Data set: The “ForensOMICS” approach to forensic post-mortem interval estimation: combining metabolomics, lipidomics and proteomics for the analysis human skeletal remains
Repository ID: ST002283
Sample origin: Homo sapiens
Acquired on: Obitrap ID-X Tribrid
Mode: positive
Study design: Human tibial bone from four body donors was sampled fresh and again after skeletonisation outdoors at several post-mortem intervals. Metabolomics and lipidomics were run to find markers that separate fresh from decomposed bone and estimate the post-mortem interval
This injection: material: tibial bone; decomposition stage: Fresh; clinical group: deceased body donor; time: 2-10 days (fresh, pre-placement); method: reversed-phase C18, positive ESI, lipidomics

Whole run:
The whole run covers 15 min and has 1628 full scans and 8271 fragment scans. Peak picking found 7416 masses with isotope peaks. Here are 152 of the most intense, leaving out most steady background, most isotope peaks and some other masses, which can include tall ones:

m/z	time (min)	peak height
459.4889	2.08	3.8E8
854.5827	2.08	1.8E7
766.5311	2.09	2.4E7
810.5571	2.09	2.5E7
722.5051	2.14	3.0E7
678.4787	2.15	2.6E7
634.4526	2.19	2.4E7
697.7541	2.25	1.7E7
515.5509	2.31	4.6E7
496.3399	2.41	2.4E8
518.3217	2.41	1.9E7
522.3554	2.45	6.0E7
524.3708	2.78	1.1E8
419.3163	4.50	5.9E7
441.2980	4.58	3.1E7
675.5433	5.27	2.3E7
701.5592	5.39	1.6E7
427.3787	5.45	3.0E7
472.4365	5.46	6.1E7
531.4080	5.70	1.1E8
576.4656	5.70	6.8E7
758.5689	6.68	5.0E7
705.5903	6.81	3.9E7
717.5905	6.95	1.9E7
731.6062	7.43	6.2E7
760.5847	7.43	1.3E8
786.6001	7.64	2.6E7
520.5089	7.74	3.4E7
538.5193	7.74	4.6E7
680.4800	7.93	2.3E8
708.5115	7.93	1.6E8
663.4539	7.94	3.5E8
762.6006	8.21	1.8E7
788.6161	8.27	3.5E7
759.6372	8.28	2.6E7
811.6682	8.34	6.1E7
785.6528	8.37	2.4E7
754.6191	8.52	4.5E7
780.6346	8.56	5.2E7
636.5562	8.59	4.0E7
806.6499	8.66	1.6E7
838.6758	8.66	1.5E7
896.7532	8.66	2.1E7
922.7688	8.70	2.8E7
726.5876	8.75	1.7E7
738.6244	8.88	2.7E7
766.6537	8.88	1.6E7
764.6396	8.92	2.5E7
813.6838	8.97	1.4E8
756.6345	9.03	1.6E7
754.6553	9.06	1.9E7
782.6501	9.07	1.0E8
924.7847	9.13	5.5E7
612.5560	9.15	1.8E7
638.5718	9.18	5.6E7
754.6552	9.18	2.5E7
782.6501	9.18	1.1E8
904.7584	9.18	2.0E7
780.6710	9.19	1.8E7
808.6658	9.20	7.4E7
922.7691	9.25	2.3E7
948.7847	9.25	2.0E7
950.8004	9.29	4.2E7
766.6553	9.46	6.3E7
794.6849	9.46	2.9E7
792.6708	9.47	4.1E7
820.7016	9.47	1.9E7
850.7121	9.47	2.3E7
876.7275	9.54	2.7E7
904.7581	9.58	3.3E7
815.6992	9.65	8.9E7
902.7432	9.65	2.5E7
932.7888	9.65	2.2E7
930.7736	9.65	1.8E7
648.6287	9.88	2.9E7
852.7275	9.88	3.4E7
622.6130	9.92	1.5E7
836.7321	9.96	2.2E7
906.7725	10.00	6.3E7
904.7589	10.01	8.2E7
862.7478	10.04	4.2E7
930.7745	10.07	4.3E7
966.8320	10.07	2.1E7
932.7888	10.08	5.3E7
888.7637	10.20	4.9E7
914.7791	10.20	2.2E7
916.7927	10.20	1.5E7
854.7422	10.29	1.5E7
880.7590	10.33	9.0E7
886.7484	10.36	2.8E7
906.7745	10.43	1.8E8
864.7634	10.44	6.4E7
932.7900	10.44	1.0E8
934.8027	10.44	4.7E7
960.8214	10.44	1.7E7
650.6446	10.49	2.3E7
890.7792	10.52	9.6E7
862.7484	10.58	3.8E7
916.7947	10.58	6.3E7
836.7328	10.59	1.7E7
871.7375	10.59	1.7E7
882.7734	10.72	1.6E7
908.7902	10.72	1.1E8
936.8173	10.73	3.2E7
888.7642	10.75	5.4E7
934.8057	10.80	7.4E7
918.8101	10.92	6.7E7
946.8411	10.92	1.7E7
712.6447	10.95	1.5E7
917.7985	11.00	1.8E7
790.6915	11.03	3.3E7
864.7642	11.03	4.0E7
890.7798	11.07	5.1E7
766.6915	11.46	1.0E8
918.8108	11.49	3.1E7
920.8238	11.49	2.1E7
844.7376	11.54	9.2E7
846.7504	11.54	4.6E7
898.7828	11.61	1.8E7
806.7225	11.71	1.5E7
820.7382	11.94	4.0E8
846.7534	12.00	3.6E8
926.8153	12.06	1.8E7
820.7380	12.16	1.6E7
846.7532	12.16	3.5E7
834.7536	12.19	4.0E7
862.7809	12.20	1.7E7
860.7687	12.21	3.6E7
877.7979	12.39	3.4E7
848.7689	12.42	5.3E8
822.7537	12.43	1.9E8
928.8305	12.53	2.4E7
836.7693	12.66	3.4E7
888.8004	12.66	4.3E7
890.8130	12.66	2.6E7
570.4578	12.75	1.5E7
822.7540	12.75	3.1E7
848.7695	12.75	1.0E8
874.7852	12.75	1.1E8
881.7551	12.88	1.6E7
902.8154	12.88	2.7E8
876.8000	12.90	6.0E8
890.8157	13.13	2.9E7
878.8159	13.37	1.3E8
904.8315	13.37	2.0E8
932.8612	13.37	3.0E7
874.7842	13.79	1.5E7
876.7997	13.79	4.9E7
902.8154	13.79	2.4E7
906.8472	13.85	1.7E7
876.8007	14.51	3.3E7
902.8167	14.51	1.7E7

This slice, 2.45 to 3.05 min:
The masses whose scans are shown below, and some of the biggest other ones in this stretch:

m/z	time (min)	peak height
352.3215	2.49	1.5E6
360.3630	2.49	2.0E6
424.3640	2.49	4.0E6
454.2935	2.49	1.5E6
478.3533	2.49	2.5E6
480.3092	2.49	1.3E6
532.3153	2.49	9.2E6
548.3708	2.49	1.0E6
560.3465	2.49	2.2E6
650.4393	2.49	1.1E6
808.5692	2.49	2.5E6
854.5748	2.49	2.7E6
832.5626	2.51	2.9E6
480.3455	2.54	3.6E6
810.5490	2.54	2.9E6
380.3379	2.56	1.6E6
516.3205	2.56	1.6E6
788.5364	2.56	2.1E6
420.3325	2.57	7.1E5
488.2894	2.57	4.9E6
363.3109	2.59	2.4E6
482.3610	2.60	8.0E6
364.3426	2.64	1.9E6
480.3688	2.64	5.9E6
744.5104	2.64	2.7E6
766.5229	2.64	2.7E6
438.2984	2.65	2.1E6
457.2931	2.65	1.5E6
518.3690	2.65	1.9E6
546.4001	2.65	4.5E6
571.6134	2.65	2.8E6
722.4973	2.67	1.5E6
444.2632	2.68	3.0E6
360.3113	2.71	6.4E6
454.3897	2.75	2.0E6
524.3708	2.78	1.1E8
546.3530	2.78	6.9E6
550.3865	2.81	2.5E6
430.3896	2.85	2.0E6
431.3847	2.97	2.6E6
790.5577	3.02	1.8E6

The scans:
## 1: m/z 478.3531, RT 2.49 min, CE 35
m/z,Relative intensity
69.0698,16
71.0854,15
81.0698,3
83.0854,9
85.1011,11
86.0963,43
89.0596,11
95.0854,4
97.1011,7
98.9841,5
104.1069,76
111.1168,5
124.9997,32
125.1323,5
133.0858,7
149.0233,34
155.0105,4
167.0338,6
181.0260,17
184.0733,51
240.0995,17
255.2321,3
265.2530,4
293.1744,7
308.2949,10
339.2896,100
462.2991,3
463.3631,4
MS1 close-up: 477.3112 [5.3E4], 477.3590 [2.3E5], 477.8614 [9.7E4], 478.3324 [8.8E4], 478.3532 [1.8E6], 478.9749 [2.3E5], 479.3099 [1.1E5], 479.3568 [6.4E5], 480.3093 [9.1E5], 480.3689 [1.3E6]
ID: Fragments with one fitting formula: 104.1069 C5H14NO+, 97.1011 C7H13+, 89.0596 C4H9O2+, 86.0963 C5H12N+, 85.1011 C6H13+, 83.0854 C6H11+, 71.0854 C5H11+, 69.0698 C5H9+. No formula scored well. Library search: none.

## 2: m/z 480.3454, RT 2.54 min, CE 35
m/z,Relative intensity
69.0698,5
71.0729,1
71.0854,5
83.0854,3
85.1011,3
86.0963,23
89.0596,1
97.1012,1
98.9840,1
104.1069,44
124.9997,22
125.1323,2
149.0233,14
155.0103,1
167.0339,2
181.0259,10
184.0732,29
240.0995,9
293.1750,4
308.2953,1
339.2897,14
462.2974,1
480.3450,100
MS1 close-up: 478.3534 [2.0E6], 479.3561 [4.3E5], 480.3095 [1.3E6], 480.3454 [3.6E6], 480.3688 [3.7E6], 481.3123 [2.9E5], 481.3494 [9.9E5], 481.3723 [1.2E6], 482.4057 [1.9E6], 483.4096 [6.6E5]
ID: Likely formula C24H50NO6P ([M+H]+, ion C24H51NO6P+). Estimated probability 0.94.
Assigned peaks: m/z 69.0698 C5H9+; m/z 71.0854 C5H11+; m/z 83.0854 C6H11+; m/z 85.1011 C6H13+; m/z 86.0963 C5H12N+; m/z 104.1069 C5H14NO+; m/z 124.9997 C2H6O4P+; m/z 125.1323 C9H17+; m/z 149.0233 C8H5O3+; m/z 181.0259 C5H10O5P+; m/z 184.0732 C5H15NO4P+; m/z 240.0995 C8H19NO5P+; m/z 339.2897 C21H39O3+; m/z 480.3450 C24H51NO6P+ precursor

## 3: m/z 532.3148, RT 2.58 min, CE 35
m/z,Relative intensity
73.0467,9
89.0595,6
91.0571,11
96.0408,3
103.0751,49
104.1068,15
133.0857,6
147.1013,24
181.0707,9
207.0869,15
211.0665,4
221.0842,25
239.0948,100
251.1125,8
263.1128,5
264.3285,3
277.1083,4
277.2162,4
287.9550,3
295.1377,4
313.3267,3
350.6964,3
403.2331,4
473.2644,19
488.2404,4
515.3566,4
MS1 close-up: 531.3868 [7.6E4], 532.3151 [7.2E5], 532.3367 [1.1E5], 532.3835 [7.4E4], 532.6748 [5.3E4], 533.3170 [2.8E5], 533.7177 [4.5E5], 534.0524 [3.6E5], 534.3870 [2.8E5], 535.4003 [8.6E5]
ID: Fragments with one fitting formula: 147.1013 C7H15O3+, 104.1068 C5H14NO+, 103.0751 C5H11O2+, 89.0595 C4H9O2+. No formula scored well. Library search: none.

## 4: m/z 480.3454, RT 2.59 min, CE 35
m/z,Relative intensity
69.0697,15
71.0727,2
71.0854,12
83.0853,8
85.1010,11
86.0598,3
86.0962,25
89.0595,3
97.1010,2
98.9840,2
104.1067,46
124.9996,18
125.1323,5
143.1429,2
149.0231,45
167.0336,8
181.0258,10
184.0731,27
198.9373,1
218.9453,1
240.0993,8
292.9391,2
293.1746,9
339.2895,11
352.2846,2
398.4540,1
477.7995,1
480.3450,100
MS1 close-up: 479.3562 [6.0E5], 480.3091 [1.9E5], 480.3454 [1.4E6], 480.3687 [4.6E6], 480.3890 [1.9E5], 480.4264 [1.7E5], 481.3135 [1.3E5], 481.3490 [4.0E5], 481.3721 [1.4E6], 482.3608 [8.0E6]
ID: The ion is C24H51NO6P+. Estimated probability 0.92. The spectrum may be mixed.
Assigned peaks: m/z 69.0697 C5H9+; m/z 71.0854 C5H11+; m/z 83.0853 C6H11+; m/z 85.1010 C6H13+; m/z 86.0598 C4H8NO+; m/z 86.0962 C5H12N+; m/z 104.1067 C5H14NO+; m/z 124.9996 C2H6O4P+; m/z 125.1323 C9H17+; m/z 143.1429 C9H19O+; m/z 149.0231 C8H5O3+; m/z 181.0258 C5H10O5P+; m/z 184.0731 C5H15NO4P+; m/z 240.0993 C8H19NO5P+; m/z 339.2895 C21H39O3+; m/z 352.2846 C21H38NO3+; m/z 480.3450 C24H51NO6P+ precursor

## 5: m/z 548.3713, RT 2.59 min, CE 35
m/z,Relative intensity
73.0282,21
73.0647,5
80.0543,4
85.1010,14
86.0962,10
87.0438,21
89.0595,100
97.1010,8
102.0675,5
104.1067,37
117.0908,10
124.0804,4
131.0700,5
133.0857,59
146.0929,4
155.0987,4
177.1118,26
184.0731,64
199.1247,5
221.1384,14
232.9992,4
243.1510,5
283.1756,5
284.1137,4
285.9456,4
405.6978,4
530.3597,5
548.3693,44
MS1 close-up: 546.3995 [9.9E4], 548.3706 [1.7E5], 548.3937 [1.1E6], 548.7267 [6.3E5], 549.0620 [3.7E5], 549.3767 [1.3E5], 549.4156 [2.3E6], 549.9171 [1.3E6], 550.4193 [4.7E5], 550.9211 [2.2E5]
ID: Fragments with one fitting formula: 131.0700 C6H11O3+, 117.0908 C6H13O2+, 104.1067 C5H14NO+, 97.1010 C7H13+, 89.0595 C4H9O2+, 87.0438 C4H7O2+, 86.0962 C5H12N+, 85.1010 C6H13+, 73.0647 C4H9O+, 73.0282 C3H5O2+. No formula scored well. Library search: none. The spectrum may be mixed.

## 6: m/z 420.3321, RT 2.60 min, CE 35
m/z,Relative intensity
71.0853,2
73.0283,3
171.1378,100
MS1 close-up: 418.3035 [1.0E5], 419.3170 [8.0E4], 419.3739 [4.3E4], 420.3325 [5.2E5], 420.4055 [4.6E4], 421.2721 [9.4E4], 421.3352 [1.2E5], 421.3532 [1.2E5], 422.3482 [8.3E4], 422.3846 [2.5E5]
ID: Tentatively Triethylene glycol bis(2-ethylhexanoate), CCCCC(CC)C(=O)OCCOCCOCCOC(=O)C(CC)CCCC (C22H42O6, [M+NH4]+). Estimated probability 0.60.
Assigned peaks: m/z 171.1378 C10H19O2+
Chance of each structure for C22H42O6 [M+NH4]+: 0.60 Triethylene glycol bis(2-ethylhexanoate), CCCCC(CC)C(=O)OCCOCCOCCOC(=O)C(CC)CCCC; 0.40 other

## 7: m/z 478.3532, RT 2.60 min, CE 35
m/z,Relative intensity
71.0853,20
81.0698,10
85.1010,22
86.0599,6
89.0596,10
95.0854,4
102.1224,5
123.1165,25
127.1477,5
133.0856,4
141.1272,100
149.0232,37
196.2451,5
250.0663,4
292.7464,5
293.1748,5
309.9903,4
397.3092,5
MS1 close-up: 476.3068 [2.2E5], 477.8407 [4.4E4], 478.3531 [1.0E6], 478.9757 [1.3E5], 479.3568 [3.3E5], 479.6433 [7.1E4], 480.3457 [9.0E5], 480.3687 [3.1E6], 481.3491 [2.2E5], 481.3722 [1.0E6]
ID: Ion formula probably C28H48NO5+. A better scan would help confirm this. Estimated probability 0.80.
Assigned peaks: m/z 71.0853 C5H11+; m/z 81.0698 C6H9+; m/z 85.1010 C6H13+; m/z 95.0854 C7H11+; m/z 123.1165 C9H15+; m/z 127.1477 C9H19+; m/z 141.1272 C9H17O+; m/z 149.0232 C8H5O3+; m/z 293.1748 C17H25O4+; m/z 397.3092 C27H41O2+

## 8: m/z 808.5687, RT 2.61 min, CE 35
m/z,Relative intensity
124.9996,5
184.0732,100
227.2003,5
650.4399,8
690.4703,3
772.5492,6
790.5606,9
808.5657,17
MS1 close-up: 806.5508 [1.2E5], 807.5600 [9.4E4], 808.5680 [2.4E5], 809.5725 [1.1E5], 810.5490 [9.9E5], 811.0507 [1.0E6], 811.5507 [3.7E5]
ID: Likely formula C42H82NO11P ([M+H]+, ion C42H83NO11P+). Estimated probability 0.77. Class: Glycerophospholipids.
Assigned peaks: m/z 124.9996 C2H6O4P+; m/z 184.0732 C5H15NO4P+; m/z 227.2003 C14H27O2+; m/z 650.4399 C33H65NO9P+; m/z 772.5492 C42H79NO9P+ loss of 2 H2O; m/z 790.5606 C42H81NO10P+ loss of H2O; m/z 808.5657 C42H83NO11P+ precursor
Chance of each structure for C42H82NO11P [M+H]+: 0.44 CCCCCCCCCCCCCCCC(=O)OCC(COP(=O)([O-])OCC[N+](C)(C)C)OC(=O)CCCCCCCC1OOC(CCCCCCCC)O1; 0.56 other

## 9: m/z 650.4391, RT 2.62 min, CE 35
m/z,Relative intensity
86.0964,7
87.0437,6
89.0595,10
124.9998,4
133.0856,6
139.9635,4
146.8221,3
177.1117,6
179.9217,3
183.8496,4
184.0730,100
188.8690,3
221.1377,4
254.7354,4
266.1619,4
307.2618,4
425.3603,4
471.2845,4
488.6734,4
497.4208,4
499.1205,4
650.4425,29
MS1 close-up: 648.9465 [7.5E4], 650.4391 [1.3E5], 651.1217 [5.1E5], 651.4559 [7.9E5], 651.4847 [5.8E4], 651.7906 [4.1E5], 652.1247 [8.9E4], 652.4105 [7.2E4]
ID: Ion formula probably C33H65NO9P+. Estimated probability 0.85.
Assigned peaks: m/z 86.0964 C5H12N+; m/z 87.0437 C4H7O2+; m/z 124.9998 C2H6O4P+; m/z 184.0730 C5H15NO4P+; m/z 307.2618 C20H35O2+; m/z 650.4425 C33H65NO9P+ precursor

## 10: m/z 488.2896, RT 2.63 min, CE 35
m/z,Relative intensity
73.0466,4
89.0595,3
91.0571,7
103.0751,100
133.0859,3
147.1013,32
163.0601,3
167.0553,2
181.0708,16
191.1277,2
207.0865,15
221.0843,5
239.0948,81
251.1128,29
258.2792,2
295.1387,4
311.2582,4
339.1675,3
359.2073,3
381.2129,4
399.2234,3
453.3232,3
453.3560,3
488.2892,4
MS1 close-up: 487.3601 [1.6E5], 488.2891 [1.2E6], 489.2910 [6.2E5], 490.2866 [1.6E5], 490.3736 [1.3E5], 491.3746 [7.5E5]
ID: Fragments with one fitting formula: 147.1013 C7H15O3+, 103.0751 C5H11O2+. No formula scored well. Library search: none.

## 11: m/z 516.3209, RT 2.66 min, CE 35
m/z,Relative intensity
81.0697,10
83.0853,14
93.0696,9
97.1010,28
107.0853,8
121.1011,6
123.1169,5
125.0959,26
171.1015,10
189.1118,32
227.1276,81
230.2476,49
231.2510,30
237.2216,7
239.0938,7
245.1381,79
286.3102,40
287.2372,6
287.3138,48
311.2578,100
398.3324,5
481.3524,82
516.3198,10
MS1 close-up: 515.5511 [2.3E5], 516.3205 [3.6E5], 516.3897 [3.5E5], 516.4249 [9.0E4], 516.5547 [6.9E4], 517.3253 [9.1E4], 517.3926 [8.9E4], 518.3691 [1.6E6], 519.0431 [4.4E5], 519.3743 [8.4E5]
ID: Fragments with one fitting formula: 171.1015 C9H15O3+, 125.0959 C8H13O+, 121.1011 C9H13+, 107.0853 C8H11+, 97.1010 C7H13+, 93.0696 C7H9+, 83.0853 C6H11+, 81.0697 C6H9+. Ranked ion formulas (unconfirmed): C24H52ClNO6P+, score 0.09. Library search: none. The spectrum may be mixed.

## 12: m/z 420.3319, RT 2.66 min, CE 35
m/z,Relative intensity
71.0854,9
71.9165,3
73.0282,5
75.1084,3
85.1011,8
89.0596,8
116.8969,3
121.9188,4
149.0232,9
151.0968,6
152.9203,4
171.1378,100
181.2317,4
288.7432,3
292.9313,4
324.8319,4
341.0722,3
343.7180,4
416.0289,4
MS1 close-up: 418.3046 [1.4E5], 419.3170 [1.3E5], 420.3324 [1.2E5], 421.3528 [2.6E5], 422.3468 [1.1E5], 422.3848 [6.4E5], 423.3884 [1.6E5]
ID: Tentatively Triethylene glycol bis(2-ethylhexanoate), CCCCC(CC)C(=O)OCCOCCOCCOC(=O)C(CC)CCCC (C22H42O6, [M+NH4]+). Estimated probability 0.57.
Assigned peaks: m/z 71.0854 C5H11+; m/z 73.0282 C3H5O2+; m/z 85.1011 C6H13+; m/z 151.0968 C6H15O4+; m/z 171.1378 C10H19O2+
Chance of each structure for C22H42O6 [M+NH4]+: 0.57 Triethylene glycol bis(2-ethylhexanoate), CCCCC(CC)C(=O)OCCOCCOCCOC(=O)C(CC)CCCC; 0.43 other

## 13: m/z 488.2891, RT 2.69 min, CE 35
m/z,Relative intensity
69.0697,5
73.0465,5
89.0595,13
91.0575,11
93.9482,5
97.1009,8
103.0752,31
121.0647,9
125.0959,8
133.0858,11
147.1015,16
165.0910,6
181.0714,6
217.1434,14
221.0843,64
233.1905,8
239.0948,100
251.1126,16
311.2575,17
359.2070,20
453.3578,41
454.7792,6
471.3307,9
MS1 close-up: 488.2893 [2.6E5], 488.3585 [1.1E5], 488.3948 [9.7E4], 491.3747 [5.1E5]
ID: Fragments with one fitting formula: 165.0910 C10H13O2+, 147.1015 C7H15O3+, 125.0959 C8H13O+, 121.0647 C8H9O+, 103.0752 C5H11O2+, 97.1009 C7H13+, 89.0595 C4H9O2+. No formula scored well. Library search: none.

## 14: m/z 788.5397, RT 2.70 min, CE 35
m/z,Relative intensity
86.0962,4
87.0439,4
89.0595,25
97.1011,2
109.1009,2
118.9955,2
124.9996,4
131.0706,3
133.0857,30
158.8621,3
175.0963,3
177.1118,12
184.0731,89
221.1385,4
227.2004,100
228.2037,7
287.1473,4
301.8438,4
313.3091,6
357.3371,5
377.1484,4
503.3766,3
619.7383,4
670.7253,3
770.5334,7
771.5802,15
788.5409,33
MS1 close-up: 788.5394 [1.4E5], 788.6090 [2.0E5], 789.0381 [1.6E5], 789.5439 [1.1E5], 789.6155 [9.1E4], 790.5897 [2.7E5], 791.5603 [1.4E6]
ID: Fragments with one fitting formula: 89.0595 C4H9O2+. No formula scored well. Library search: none. The spectrum may be mixed.

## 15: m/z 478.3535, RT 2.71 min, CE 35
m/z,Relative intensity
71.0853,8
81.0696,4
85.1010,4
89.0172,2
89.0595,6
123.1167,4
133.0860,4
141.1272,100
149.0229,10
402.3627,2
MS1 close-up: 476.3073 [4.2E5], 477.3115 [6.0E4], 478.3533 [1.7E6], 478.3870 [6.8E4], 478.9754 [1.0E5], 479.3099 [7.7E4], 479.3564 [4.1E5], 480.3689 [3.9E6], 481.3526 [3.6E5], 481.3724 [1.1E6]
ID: Ion formula probably C28H48NO5+. A better scan would help confirm this. Estimated probability 0.79.
Assigned peaks: m/z 71.0853 C5H11+; m/z 81.0696 C6H9+; m/z 141.1272 C9H17O+; m/z 149.0229 C8H5O3+

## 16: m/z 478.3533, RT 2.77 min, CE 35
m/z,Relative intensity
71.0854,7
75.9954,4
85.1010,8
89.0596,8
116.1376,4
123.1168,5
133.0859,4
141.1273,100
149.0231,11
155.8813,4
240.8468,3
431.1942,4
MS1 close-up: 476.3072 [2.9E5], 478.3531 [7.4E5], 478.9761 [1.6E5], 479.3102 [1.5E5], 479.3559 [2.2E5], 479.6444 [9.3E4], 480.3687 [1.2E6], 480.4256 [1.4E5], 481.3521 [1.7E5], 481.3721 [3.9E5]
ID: Ion formula probably C28H48NO5+. Estimated probability 0.81.
Assigned peaks: m/z 71.0854 C5H11+; m/z 85.1010 C6H13+; m/z 123.1168 C9H15+; m/z 141.1273 C9H17O+; m/z 149.0231 C8H5O3+

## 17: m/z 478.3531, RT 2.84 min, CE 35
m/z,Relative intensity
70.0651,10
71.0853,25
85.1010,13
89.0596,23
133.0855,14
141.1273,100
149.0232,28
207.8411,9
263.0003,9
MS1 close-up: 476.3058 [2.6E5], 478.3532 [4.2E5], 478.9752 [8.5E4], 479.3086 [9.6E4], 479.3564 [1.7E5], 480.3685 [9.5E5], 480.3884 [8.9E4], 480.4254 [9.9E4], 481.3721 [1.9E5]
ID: Ion formula probably C28H48NO5+. A better scan would help confirm this. Estimated probability 0.74.
Assigned peaks: m/z 70.0651 C4H8N+; m/z 71.0853 C5H11+; m/z 85.1010 C6H13+; m/z 141.1273 C9H17O+; m/z 149.0232 C8H5O3+

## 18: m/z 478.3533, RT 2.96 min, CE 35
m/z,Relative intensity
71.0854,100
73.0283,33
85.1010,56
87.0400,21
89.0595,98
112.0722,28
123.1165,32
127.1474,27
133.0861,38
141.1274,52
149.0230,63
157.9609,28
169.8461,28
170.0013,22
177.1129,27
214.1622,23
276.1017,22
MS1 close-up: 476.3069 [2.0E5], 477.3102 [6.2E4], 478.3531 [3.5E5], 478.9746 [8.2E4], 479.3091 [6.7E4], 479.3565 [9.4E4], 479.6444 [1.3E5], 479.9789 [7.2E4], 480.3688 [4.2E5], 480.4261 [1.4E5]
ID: Ion formula probably C28H48NO5+. A better scan would help confirm this. Estimated probability 0.74.
Assigned peaks: m/z 71.0854 C5H11+; m/z 73.0283 C3H5O2+; m/z 85.1010 C6H13+; m/z 123.1165 C9H15+; m/z 127.1474 C9H19+; m/z 141.1274 C9H17O+; m/z 149.0230 C8H5O3+

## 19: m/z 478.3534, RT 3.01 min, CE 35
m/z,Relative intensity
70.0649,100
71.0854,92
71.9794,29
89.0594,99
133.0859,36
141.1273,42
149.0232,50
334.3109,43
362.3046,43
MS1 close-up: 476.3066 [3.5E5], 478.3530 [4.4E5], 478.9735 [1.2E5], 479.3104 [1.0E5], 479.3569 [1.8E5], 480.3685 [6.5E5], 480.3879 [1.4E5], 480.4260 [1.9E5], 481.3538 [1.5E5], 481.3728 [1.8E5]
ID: Ion formula probably C28H48NO5+. A better scan would help confirm this. Estimated probability 0.74.
Assigned peaks: m/z 70.0649 C4H8N+; m/z 71.0854 C5H11+; m/z 141.1273 C9H17O+; m/z 149.0232 C8H5O3+; m/z 334.3109 C22H40NO+; m/z 362.3046 C23H40NO2+

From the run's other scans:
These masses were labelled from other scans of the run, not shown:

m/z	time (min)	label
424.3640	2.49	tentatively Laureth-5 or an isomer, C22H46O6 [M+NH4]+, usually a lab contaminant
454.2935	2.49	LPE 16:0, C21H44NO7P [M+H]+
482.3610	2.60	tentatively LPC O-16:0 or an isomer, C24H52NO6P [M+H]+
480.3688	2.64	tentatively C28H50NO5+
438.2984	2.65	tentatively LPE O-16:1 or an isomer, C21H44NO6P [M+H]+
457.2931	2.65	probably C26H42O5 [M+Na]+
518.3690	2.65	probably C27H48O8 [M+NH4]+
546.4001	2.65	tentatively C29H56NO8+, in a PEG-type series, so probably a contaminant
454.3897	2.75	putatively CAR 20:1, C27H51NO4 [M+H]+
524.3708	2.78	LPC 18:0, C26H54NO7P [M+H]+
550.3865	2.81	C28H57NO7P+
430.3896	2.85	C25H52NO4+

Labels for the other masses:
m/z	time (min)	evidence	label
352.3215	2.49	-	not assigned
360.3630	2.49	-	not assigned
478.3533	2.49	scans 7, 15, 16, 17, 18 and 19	tentatively C28H48NO5+
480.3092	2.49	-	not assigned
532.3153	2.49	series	probably a PEG-type polymer or detergent, one of a series with steps of C2H4O
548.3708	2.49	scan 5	not assigned
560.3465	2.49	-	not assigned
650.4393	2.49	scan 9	tentatively C33H65NO9P+
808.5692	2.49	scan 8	probably C42H82NO11P [M+H]+
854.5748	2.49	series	probably a PEG-type polymer or detergent, one of a series with steps of C2H4O
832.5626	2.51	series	probably a PEG-type polymer or detergent, one of a series with steps of C2H4O
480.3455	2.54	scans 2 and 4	probably C24H50NO6P [M+H]+
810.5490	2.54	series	probably a PEG-type polymer or detergent, one of a series with steps of C2H4O
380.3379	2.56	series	probably a PEG-type polymer or detergent, one of a series with steps of C2H4O
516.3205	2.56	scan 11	not assigned
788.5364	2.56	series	probably a PEG-type polymer or detergent, one of a series with steps of C2H4O
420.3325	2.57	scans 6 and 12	tentatively Triethylene glycol bis(2-ethylhexanoate), C22H42O6 [M+NH4]+, usually a lab contaminant
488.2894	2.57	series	probably a PEG-type polymer or detergent, one of a series with steps of C2H4O
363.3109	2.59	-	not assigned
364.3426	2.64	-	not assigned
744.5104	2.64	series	probably a PEG-type polymer or detergent, one of a series with steps of C2H4O
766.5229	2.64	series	probably a PEG-type polymer or detergent, one of a series with steps of C2H4O
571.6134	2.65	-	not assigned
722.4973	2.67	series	probably a PEG-type polymer or detergent, one of a series with steps of C2H4O
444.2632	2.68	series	probably a PEG-type polymer or detergent, one of a series with steps of C2H4O
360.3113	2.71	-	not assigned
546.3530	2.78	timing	probably [M+Na]+ of the molecule that gives 524.3708 (LPC 18:0)
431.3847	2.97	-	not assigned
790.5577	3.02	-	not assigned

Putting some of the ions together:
- At 2.78 min, 2 masses probably come from one molecule, LPC 18:0 (C26H54NO7P): 524.3708 [M+H]+ and 546.3530 [M+Na]+.